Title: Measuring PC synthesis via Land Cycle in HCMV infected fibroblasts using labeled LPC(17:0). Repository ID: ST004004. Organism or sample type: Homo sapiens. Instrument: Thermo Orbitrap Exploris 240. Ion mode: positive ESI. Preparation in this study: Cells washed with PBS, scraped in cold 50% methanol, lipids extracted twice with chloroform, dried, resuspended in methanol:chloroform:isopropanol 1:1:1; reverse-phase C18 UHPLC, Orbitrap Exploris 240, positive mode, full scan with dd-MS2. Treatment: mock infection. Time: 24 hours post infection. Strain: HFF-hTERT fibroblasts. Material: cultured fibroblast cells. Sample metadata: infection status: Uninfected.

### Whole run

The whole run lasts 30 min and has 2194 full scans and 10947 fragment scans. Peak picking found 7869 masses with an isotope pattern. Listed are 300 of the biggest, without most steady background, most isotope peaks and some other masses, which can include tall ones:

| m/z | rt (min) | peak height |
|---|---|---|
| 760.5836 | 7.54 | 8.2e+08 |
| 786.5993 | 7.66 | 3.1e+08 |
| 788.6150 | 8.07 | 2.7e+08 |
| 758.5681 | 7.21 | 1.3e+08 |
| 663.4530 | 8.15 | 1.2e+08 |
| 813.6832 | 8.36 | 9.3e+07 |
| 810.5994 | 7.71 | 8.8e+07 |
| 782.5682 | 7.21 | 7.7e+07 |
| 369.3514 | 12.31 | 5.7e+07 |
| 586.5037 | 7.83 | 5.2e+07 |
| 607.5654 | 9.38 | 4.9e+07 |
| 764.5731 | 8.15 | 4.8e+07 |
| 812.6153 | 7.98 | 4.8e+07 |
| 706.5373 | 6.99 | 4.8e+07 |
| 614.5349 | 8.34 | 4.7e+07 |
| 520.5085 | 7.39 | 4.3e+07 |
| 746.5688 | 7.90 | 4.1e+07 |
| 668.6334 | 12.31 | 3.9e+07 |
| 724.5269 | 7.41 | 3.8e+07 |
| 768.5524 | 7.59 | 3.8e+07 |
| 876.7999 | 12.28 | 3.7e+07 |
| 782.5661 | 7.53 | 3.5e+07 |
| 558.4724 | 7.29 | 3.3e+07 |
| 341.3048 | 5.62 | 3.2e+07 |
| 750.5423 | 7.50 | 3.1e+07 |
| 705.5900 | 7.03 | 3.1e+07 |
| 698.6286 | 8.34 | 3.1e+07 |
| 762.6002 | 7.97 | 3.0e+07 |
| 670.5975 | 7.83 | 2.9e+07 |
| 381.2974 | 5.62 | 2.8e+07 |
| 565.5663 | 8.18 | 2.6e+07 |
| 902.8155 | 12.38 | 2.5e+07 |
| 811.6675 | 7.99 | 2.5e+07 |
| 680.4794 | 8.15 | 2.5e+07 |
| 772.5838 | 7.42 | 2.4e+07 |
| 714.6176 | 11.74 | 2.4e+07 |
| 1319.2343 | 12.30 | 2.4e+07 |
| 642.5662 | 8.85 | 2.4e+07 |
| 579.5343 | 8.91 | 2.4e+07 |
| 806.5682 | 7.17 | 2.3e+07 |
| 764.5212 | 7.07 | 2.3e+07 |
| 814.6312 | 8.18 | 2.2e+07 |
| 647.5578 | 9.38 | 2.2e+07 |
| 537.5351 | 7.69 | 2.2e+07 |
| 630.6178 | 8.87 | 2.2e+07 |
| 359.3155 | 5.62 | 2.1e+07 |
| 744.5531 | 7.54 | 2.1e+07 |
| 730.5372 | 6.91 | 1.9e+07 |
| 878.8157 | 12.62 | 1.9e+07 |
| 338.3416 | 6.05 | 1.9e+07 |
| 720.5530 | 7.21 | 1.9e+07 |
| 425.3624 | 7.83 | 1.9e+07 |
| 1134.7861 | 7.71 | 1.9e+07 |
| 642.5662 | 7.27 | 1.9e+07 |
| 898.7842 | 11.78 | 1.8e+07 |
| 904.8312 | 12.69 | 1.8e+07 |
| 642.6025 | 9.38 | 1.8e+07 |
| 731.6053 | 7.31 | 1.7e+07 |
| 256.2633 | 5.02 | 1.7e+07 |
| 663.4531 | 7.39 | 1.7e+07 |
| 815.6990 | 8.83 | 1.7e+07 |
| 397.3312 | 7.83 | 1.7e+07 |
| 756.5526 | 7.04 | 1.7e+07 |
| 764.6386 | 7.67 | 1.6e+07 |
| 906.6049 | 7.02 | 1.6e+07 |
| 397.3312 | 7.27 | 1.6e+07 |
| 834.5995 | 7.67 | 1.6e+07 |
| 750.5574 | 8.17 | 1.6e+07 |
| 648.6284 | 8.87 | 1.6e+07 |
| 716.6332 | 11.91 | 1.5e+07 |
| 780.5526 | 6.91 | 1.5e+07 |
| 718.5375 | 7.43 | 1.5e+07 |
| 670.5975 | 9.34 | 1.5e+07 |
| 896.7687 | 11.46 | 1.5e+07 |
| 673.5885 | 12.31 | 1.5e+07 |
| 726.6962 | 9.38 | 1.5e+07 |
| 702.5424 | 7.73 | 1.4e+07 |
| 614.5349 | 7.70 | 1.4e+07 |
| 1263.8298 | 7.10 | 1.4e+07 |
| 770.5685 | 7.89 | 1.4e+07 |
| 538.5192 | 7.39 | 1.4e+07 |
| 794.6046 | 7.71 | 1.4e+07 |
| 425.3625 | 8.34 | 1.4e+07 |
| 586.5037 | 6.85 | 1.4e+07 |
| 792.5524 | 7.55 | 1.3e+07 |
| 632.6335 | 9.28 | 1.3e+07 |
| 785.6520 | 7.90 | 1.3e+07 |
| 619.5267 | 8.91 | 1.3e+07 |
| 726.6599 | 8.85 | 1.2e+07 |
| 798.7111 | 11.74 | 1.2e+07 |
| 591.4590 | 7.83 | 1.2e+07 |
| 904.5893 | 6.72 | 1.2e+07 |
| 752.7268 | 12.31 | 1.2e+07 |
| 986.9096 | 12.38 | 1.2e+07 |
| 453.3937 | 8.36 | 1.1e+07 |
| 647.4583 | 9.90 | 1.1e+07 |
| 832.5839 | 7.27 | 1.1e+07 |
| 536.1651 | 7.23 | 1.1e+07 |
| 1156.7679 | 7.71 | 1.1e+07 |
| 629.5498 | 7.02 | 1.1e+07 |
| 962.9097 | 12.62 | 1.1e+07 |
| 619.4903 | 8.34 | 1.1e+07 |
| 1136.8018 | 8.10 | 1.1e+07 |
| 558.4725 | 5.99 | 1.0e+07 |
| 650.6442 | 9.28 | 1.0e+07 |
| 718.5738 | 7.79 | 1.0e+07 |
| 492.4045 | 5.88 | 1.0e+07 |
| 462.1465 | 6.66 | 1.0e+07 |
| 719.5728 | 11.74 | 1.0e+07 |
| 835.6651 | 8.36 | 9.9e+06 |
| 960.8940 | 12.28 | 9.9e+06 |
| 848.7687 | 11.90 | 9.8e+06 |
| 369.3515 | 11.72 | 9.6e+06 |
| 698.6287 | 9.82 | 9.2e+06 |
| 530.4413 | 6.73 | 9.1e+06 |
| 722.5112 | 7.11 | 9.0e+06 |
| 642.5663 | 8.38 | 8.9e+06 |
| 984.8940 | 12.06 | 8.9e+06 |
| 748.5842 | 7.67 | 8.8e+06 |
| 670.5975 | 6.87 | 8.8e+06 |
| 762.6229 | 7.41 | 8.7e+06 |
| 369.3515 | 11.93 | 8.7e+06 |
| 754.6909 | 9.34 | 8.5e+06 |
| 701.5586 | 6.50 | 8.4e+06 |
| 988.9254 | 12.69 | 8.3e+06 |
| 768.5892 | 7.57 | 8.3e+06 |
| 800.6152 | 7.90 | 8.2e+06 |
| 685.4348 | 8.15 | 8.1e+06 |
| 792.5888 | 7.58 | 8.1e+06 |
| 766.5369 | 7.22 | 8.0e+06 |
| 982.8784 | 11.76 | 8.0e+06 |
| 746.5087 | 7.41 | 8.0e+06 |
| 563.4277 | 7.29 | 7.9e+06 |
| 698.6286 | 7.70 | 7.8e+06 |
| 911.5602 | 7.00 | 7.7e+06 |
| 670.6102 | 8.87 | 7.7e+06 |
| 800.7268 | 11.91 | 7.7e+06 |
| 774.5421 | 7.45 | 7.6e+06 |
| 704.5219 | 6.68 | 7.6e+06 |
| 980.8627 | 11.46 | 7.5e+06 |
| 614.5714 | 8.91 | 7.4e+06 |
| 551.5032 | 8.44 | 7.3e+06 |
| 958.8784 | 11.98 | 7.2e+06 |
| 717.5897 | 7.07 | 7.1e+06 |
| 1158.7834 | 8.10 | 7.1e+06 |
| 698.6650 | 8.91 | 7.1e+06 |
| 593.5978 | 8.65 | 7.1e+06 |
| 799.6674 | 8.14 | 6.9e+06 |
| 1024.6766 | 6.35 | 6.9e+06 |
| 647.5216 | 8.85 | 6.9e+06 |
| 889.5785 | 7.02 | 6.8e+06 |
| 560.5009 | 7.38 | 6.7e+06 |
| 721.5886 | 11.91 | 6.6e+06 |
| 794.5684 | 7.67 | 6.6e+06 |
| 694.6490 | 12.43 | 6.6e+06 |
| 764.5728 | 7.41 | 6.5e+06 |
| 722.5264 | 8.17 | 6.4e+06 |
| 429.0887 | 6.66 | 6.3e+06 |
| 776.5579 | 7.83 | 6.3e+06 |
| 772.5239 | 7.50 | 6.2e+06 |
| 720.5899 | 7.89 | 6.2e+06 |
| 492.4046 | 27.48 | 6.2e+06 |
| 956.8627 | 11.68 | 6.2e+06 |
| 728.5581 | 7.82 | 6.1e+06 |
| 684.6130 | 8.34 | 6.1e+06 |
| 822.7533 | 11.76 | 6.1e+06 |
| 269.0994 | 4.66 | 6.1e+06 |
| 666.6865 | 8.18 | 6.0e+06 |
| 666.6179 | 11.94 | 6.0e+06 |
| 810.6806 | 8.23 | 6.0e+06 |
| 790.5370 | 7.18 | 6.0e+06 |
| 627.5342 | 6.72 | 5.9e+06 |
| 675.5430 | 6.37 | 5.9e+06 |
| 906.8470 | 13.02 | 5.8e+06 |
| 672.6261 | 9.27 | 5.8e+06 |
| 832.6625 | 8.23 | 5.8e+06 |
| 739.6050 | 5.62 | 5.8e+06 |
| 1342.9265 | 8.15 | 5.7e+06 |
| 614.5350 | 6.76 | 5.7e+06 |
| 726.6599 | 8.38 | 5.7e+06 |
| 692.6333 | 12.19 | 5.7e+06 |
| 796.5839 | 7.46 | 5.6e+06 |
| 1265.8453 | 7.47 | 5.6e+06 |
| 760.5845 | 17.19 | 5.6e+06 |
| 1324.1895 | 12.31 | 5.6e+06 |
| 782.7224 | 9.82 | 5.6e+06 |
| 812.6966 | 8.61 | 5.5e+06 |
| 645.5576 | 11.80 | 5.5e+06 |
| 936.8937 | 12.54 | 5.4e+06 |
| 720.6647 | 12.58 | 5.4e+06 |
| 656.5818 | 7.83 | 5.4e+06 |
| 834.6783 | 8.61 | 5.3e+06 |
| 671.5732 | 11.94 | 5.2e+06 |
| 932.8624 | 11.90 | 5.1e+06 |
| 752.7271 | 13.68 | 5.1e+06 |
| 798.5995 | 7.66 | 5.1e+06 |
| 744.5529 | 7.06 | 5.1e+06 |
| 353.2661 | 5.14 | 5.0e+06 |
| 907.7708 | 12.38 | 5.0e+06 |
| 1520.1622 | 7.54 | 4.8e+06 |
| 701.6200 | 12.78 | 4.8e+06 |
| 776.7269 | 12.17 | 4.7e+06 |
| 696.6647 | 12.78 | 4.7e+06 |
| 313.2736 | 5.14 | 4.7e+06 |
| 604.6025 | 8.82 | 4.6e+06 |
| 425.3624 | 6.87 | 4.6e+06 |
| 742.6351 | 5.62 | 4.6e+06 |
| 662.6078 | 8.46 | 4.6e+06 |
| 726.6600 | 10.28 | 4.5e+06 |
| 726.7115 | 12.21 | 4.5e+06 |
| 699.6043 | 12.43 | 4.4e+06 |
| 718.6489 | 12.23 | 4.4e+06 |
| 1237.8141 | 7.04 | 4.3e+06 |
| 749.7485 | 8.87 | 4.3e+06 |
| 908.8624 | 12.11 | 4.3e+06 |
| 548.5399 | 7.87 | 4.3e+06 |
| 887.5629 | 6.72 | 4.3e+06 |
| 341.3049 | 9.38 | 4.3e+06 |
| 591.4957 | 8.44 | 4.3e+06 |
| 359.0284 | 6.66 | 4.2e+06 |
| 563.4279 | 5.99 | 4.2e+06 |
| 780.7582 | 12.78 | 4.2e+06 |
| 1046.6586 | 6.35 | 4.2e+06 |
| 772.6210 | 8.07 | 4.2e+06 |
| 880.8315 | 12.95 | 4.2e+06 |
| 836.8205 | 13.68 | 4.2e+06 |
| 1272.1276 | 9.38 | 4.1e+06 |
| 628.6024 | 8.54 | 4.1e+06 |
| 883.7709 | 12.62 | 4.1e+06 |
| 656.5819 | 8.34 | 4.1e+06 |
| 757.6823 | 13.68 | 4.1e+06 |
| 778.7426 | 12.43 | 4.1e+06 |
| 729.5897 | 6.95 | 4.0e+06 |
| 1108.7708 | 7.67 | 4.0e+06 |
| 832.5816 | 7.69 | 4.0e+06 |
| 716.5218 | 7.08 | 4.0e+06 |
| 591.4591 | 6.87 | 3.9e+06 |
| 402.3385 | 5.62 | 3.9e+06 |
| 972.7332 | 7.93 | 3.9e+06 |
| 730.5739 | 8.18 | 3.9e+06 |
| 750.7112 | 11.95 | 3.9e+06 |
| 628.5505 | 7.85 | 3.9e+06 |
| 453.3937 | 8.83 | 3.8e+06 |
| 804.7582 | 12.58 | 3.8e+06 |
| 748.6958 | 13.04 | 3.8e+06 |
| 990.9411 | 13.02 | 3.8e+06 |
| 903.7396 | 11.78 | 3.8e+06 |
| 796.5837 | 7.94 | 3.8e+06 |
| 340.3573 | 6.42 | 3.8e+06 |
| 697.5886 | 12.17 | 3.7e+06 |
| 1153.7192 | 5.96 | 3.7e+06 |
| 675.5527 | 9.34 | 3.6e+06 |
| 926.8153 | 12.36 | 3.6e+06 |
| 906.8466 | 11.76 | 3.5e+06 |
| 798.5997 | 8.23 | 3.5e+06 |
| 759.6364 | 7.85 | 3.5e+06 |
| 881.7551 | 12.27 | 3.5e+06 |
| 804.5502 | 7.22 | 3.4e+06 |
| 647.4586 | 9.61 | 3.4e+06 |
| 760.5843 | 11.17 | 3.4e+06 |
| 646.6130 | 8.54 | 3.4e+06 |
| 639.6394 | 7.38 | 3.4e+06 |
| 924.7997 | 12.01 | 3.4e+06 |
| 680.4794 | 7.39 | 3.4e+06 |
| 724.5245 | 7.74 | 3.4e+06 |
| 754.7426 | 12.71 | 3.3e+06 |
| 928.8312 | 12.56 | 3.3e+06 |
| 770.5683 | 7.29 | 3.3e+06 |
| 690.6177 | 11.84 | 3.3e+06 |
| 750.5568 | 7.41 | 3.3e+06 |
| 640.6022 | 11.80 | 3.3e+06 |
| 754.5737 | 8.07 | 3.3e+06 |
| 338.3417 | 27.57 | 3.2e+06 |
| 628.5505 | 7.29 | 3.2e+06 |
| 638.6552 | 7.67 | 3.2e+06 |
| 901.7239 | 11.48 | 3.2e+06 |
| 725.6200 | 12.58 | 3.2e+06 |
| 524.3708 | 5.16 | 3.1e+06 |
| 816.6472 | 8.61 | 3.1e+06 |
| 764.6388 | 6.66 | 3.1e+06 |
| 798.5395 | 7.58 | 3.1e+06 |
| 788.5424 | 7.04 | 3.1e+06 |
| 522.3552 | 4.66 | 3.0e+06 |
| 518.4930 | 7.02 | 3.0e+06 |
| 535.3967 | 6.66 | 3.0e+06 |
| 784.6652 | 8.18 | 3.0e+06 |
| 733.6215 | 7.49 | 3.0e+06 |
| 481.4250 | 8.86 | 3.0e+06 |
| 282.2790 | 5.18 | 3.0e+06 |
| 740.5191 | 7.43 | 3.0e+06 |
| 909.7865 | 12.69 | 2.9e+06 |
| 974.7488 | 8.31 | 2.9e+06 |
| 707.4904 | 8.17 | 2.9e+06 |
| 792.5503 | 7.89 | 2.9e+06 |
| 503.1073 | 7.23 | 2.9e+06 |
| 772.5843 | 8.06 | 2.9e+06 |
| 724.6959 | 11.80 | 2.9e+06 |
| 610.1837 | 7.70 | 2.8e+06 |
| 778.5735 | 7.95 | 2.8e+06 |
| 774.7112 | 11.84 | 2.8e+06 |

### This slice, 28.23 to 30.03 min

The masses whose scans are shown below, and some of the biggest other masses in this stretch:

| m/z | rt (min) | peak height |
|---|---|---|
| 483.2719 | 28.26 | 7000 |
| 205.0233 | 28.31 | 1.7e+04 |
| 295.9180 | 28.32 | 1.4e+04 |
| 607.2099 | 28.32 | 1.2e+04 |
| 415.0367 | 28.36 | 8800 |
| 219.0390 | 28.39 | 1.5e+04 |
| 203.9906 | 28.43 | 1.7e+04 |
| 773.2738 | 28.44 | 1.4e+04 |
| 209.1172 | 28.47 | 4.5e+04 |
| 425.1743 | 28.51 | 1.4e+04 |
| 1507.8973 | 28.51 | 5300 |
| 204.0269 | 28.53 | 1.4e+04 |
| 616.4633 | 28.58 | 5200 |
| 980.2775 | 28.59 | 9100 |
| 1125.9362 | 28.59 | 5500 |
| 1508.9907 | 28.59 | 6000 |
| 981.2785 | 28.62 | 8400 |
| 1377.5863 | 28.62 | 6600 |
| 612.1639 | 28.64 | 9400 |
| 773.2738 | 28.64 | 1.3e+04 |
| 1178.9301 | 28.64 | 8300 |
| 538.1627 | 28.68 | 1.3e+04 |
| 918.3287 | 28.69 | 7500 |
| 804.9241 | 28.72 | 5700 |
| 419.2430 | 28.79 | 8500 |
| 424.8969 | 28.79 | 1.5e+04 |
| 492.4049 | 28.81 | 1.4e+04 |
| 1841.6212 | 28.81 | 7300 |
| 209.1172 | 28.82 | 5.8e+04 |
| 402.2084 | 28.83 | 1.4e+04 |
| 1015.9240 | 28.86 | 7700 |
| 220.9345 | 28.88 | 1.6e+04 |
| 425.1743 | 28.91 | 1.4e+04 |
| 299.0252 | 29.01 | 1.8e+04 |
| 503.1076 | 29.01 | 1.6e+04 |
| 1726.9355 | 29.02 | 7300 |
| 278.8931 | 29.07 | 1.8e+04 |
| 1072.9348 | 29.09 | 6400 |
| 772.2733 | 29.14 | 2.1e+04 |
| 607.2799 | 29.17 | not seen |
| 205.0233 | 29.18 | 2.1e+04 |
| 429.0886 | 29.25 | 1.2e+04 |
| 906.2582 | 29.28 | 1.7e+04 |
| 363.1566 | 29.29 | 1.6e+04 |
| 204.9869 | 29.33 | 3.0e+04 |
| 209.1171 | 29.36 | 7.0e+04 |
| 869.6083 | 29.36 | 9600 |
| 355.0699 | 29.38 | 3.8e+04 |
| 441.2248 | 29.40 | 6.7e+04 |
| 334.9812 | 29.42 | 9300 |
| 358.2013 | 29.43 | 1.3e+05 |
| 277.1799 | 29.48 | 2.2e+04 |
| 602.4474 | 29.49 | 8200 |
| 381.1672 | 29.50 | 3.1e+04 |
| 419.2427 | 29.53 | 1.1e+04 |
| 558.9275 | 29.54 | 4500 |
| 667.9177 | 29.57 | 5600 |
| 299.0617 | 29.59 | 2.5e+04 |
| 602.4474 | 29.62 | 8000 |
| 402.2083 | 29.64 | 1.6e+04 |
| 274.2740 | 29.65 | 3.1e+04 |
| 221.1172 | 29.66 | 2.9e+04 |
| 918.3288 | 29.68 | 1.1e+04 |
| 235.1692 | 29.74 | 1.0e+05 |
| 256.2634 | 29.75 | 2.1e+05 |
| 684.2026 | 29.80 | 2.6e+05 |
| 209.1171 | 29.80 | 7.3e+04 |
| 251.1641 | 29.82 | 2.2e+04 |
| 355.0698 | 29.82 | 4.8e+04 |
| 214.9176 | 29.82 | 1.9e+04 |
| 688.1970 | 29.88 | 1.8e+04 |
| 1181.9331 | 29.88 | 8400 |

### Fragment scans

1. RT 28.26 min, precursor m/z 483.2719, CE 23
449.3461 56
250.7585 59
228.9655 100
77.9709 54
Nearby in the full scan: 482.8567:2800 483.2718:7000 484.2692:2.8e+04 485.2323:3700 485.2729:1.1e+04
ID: Best ion formula, uncertain: C27H40NaO6+. This ion alone may not settle the call. Much of the strong signal is not assigned to this ion.

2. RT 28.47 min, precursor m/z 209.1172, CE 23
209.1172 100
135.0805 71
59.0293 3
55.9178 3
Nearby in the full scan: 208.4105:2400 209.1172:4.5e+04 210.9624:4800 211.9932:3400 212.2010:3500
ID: The ion is C12H17O3+. (p = 0.93).
Peak formulas, by exact mass:
- 209.1172 = precursor
- 135.0805 = C9H11O+ (loss of C3H6O2)

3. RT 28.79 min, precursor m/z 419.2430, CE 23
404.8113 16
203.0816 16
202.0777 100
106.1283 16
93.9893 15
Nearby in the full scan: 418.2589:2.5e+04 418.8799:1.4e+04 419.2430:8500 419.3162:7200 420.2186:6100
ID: Ranked ion formulas (unconfirmed): C24H35O6+, score 0.19. The spectrum may be mixed.

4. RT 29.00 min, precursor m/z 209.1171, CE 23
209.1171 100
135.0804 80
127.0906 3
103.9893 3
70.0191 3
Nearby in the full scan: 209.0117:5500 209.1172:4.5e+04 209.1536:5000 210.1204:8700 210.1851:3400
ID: The ion is C12H17O3+. (p = 0.92).
Chance of each structure for C12H16O3 [M+H]+:
- ethyl 2-(4-methoxyphenyl)propanoate, CCOC(=O)C(C)c1ccc(OC)cc1 0.14
- something else 0.86
Peak formulas, by exact mass:
- 209.1171 = precursor
- 135.0804 = C9H11O+ (loss of C3H6O2)

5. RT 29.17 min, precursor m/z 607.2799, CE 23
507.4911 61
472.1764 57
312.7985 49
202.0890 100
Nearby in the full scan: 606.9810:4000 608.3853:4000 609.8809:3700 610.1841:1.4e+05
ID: Best ion formula, uncertain: C37H39N2O6+. Much of the strong signal is not assigned to this ion.

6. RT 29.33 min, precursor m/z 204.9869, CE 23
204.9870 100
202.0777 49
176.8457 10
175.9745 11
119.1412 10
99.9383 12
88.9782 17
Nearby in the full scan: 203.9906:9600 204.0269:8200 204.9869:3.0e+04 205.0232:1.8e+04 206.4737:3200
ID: Likely inorganic or metal-containing ion. A better scan would help confirm this. (p = 0.78)

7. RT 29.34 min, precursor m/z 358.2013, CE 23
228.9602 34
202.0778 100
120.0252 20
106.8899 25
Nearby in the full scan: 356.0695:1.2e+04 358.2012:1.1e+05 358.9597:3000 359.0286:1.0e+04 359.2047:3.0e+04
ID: Best ion formula, uncertain: C21H28NO4+. A better scan would help confirm this. Much of the strong signal is not assigned to this ion.

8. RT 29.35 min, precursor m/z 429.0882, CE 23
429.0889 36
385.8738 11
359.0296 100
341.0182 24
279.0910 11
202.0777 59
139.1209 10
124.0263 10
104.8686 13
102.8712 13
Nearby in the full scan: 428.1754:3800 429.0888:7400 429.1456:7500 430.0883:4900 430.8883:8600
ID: Likely siloxane background ion. (p = 0.95) The spectrum may be mixed.

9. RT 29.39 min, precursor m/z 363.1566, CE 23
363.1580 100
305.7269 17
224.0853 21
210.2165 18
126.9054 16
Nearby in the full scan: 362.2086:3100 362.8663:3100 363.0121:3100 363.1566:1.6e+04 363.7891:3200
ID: Best ion formula, uncertain: C21H24NaO4+. This ion alone may not settle the call.

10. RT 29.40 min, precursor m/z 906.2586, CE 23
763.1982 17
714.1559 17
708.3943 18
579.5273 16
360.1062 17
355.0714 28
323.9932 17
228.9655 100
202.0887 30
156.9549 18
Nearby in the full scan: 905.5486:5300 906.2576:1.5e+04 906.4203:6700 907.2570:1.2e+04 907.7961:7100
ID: Likely siloxane background ion. A better scan would help confirm this. (p = 0.93)

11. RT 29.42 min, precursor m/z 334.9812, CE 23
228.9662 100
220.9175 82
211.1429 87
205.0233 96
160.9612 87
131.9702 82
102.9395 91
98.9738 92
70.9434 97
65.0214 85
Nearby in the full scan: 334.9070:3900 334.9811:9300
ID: Likely inorganic or metal-containing ion. (p = 0.65)

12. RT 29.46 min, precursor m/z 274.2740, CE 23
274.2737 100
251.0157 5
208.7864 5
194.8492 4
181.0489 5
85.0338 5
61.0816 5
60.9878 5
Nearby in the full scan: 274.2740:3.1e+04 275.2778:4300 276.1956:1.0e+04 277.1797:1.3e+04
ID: Best ion formula, uncertain: C16H36NO2+.

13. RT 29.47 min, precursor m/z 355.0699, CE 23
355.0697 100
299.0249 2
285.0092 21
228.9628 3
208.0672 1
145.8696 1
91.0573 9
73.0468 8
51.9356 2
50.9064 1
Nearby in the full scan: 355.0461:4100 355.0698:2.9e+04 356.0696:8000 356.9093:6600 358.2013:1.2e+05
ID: Likely siloxane background ion. (p = 0.95)

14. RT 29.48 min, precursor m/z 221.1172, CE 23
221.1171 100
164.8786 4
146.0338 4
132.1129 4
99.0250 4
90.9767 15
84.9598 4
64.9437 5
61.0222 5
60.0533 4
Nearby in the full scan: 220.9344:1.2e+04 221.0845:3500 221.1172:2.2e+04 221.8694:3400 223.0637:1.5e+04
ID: Best ion formula, uncertain: C13H17O3+. May be an in-source fragment.

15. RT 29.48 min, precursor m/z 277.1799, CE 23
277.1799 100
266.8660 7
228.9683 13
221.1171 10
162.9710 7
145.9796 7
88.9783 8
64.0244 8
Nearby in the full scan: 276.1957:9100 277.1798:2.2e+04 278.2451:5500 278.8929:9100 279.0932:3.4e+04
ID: Best ion formula, uncertain: C17H25O3+. A better scan would help confirm this.

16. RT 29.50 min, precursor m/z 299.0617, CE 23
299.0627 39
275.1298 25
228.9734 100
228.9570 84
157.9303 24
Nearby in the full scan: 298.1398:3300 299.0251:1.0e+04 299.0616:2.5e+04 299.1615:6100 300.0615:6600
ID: Likely inorganic or metal-containing ion. (p = 0.65)

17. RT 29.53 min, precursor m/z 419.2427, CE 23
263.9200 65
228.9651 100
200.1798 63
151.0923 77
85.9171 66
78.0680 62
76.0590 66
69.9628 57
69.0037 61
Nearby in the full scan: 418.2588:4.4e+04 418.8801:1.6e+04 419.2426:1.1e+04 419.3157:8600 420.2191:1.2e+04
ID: Best ion formula, uncertain: C24H35O6+. This ion alone may not settle the call. Much of the strong signal is not assigned to this ion. The spectrum may be mixed.

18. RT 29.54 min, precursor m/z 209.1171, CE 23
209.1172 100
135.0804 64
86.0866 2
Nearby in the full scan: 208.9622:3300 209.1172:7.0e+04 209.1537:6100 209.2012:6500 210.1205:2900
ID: Likely formula C12H16O3 ([M+H]+, ion C12H17O3+). A better scan would help confirm this. (p = 0.71).
Peak formulas, by exact mass:
- 209.1172 = precursor
- 135.0804 = C9H11O+ (loss of C3H6O2)

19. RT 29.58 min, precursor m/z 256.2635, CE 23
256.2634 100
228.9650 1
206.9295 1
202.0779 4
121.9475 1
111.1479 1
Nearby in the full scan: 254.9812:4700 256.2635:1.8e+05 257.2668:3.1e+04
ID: Best ion formula, uncertain: C16H34NO+. This ion alone may not settle the call.

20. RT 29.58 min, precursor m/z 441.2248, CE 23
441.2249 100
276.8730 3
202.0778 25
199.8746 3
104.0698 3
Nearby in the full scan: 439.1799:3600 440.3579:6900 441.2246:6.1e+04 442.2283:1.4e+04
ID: Best ion formula, uncertain: C24H34NaO6+. (p = 0.51).
Peak formulas, by exact mass:
- 441.2249 = precursor
- 202.0778 = C16H10+•

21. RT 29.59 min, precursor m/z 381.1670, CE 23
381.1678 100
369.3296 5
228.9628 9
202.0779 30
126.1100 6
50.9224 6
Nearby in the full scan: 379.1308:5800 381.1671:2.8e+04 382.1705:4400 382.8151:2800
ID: Ranked ion formulas (unconfirmed): C16H30O8P+, score 0.12.

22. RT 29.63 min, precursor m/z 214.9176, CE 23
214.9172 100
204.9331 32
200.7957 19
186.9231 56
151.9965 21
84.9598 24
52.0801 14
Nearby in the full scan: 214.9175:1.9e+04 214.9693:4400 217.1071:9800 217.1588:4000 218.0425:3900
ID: Likely inorganic or metal-containing ion. (p = 0.80)

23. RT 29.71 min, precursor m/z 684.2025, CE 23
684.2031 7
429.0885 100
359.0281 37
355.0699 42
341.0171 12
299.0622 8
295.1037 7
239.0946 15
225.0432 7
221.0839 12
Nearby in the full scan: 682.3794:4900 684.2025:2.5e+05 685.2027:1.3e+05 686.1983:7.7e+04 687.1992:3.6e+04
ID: Likely siloxane background ion. (p = 0.95)

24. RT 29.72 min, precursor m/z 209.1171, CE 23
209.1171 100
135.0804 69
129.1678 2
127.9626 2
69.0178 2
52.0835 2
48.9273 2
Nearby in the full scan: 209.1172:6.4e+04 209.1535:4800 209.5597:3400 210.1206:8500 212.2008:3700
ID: The ion is C12H17O3+. (p = 0.96).
Peak formulas, by exact mass:
- 209.1171 = precursor
- 135.0804 = C9H11O+ (loss of C3H6O2)

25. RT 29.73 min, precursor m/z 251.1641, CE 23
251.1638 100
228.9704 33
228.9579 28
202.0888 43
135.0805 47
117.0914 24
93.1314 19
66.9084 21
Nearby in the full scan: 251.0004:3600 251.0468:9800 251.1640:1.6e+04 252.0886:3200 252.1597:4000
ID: Best ion formula, uncertain: C15H23O3+.

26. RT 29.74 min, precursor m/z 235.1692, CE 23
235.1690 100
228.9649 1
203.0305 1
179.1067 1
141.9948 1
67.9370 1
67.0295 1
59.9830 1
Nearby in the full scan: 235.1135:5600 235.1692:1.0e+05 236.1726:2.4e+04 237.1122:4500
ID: Likely formula C15H22O2 ([M+H]+, ion C15H23O2+).

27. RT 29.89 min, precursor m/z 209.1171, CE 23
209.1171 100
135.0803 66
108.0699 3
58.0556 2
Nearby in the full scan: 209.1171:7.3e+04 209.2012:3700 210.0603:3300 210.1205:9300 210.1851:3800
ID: The ion is C12H17O3+. (p = 0.98).
Peak formulas, by exact mass:
- 209.1171 = precursor
- 135.0803 = C9H11O+ (loss of C3H6O2)

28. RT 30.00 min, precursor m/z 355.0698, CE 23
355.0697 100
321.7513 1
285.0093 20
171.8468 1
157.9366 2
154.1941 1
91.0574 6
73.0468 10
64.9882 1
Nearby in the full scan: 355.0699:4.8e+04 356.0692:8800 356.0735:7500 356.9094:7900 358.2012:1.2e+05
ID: Likely siloxane background ion. (p = 0.95)

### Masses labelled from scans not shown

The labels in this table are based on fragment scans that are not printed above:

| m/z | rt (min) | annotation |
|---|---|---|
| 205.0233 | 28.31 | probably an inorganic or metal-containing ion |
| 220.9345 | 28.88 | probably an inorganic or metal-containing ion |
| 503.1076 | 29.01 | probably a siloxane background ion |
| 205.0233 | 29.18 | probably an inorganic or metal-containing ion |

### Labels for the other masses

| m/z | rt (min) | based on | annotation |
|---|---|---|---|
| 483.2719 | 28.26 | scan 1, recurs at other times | tentatively C27H40NaO6+ (the spectrum may be mixed) (perhaps background, or a peak's tail) |
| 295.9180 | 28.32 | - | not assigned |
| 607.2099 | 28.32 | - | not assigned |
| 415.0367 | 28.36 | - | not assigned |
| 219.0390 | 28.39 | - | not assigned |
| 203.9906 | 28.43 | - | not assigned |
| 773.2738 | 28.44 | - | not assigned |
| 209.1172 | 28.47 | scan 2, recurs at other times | C12H17O3+ (perhaps background, or a peak's tail) |
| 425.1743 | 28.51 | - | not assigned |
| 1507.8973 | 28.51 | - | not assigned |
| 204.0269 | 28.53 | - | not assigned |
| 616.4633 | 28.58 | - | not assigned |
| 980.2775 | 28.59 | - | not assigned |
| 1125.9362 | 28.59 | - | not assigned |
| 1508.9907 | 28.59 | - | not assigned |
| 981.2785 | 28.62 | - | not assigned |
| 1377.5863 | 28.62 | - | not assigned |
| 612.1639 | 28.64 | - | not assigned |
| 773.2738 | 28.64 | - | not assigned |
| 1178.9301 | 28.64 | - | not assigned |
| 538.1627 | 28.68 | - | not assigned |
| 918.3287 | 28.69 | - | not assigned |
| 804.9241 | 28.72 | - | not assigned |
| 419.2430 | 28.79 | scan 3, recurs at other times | not assigned (perhaps background, or a peak's tail) |
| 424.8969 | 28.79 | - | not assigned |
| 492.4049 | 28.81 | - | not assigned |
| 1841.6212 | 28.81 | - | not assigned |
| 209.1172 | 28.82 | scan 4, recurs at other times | C12H17O3+ (perhaps background, or a peak's tail) |
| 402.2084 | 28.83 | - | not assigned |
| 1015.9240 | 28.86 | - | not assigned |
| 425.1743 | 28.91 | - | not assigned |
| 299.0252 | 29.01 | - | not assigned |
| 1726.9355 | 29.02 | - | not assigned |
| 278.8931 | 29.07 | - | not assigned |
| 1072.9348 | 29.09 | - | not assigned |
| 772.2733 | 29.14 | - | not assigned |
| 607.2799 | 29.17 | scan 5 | tentatively C37H39N2O6+ (the spectrum may be mixed) (not in the survey scan, so doubtful) |
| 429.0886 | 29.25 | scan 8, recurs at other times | probably a siloxane background ion (perhaps background, or a peak's tail) |
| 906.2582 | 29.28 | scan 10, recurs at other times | probably a siloxane background ion (perhaps background, or a peak's tail) |
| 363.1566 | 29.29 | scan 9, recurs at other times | tentatively C21H24NaO4+ (perhaps background, or a peak's tail) |
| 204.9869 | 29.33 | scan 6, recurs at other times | probably an inorganic or metal-containing ion (perhaps background, or a peak's tail) |
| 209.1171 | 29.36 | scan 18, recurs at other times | probably C12H16O3 [M+H]+ (perhaps background, or a peak's tail) |
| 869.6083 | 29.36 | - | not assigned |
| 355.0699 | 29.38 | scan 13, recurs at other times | probably a siloxane background ion (perhaps background, or a peak's tail) |
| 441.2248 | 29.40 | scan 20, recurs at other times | tentatively C24H34NaO6+ (perhaps background, or a peak's tail) |
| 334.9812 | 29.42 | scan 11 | probably an inorganic or metal-containing ion |
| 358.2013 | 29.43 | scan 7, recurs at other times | tentatively C21H28NO4+ (the spectrum may be mixed) (perhaps background, or a peak's tail) |
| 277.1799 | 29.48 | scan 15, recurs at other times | tentatively C17H25O3+ (perhaps background, or a peak's tail) |
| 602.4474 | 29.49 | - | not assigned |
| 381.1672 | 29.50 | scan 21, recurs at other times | not assigned (perhaps background, or a peak's tail) |
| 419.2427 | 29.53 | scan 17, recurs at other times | tentatively C24H35O6+ (the spectrum may be mixed) (perhaps background, or a peak's tail) |
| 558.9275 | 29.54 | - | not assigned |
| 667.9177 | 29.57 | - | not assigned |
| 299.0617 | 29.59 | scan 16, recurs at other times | probably an inorganic or metal-containing ion (perhaps background, or a peak's tail) |
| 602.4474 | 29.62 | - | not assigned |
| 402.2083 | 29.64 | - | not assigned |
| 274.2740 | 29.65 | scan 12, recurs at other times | tentatively C16H36NO2+ (perhaps background, or a peak's tail) |
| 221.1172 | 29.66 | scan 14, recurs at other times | tentatively C13H17O3+ (perhaps background, or a peak's tail) |
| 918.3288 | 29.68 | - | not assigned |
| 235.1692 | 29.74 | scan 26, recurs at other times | probably C15H22O2 [M+H]+ (perhaps background, or a peak's tail) |
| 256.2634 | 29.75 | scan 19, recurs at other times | tentatively C16H34NO+ (perhaps background, or a peak's tail) |
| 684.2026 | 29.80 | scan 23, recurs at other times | probably a siloxane background ion (perhaps background, or a peak's tail) |
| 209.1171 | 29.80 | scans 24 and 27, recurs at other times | C12H17O3+ (perhaps background, or a peak's tail) |
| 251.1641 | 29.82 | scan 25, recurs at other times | tentatively C15H23O3+ (perhaps background, or a peak's tail) |
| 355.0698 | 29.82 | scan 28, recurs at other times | probably a siloxane background ion (perhaps background, or a peak's tail) |
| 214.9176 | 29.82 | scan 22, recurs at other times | probably an inorganic or metal-containing ion (perhaps background, or a peak's tail) |
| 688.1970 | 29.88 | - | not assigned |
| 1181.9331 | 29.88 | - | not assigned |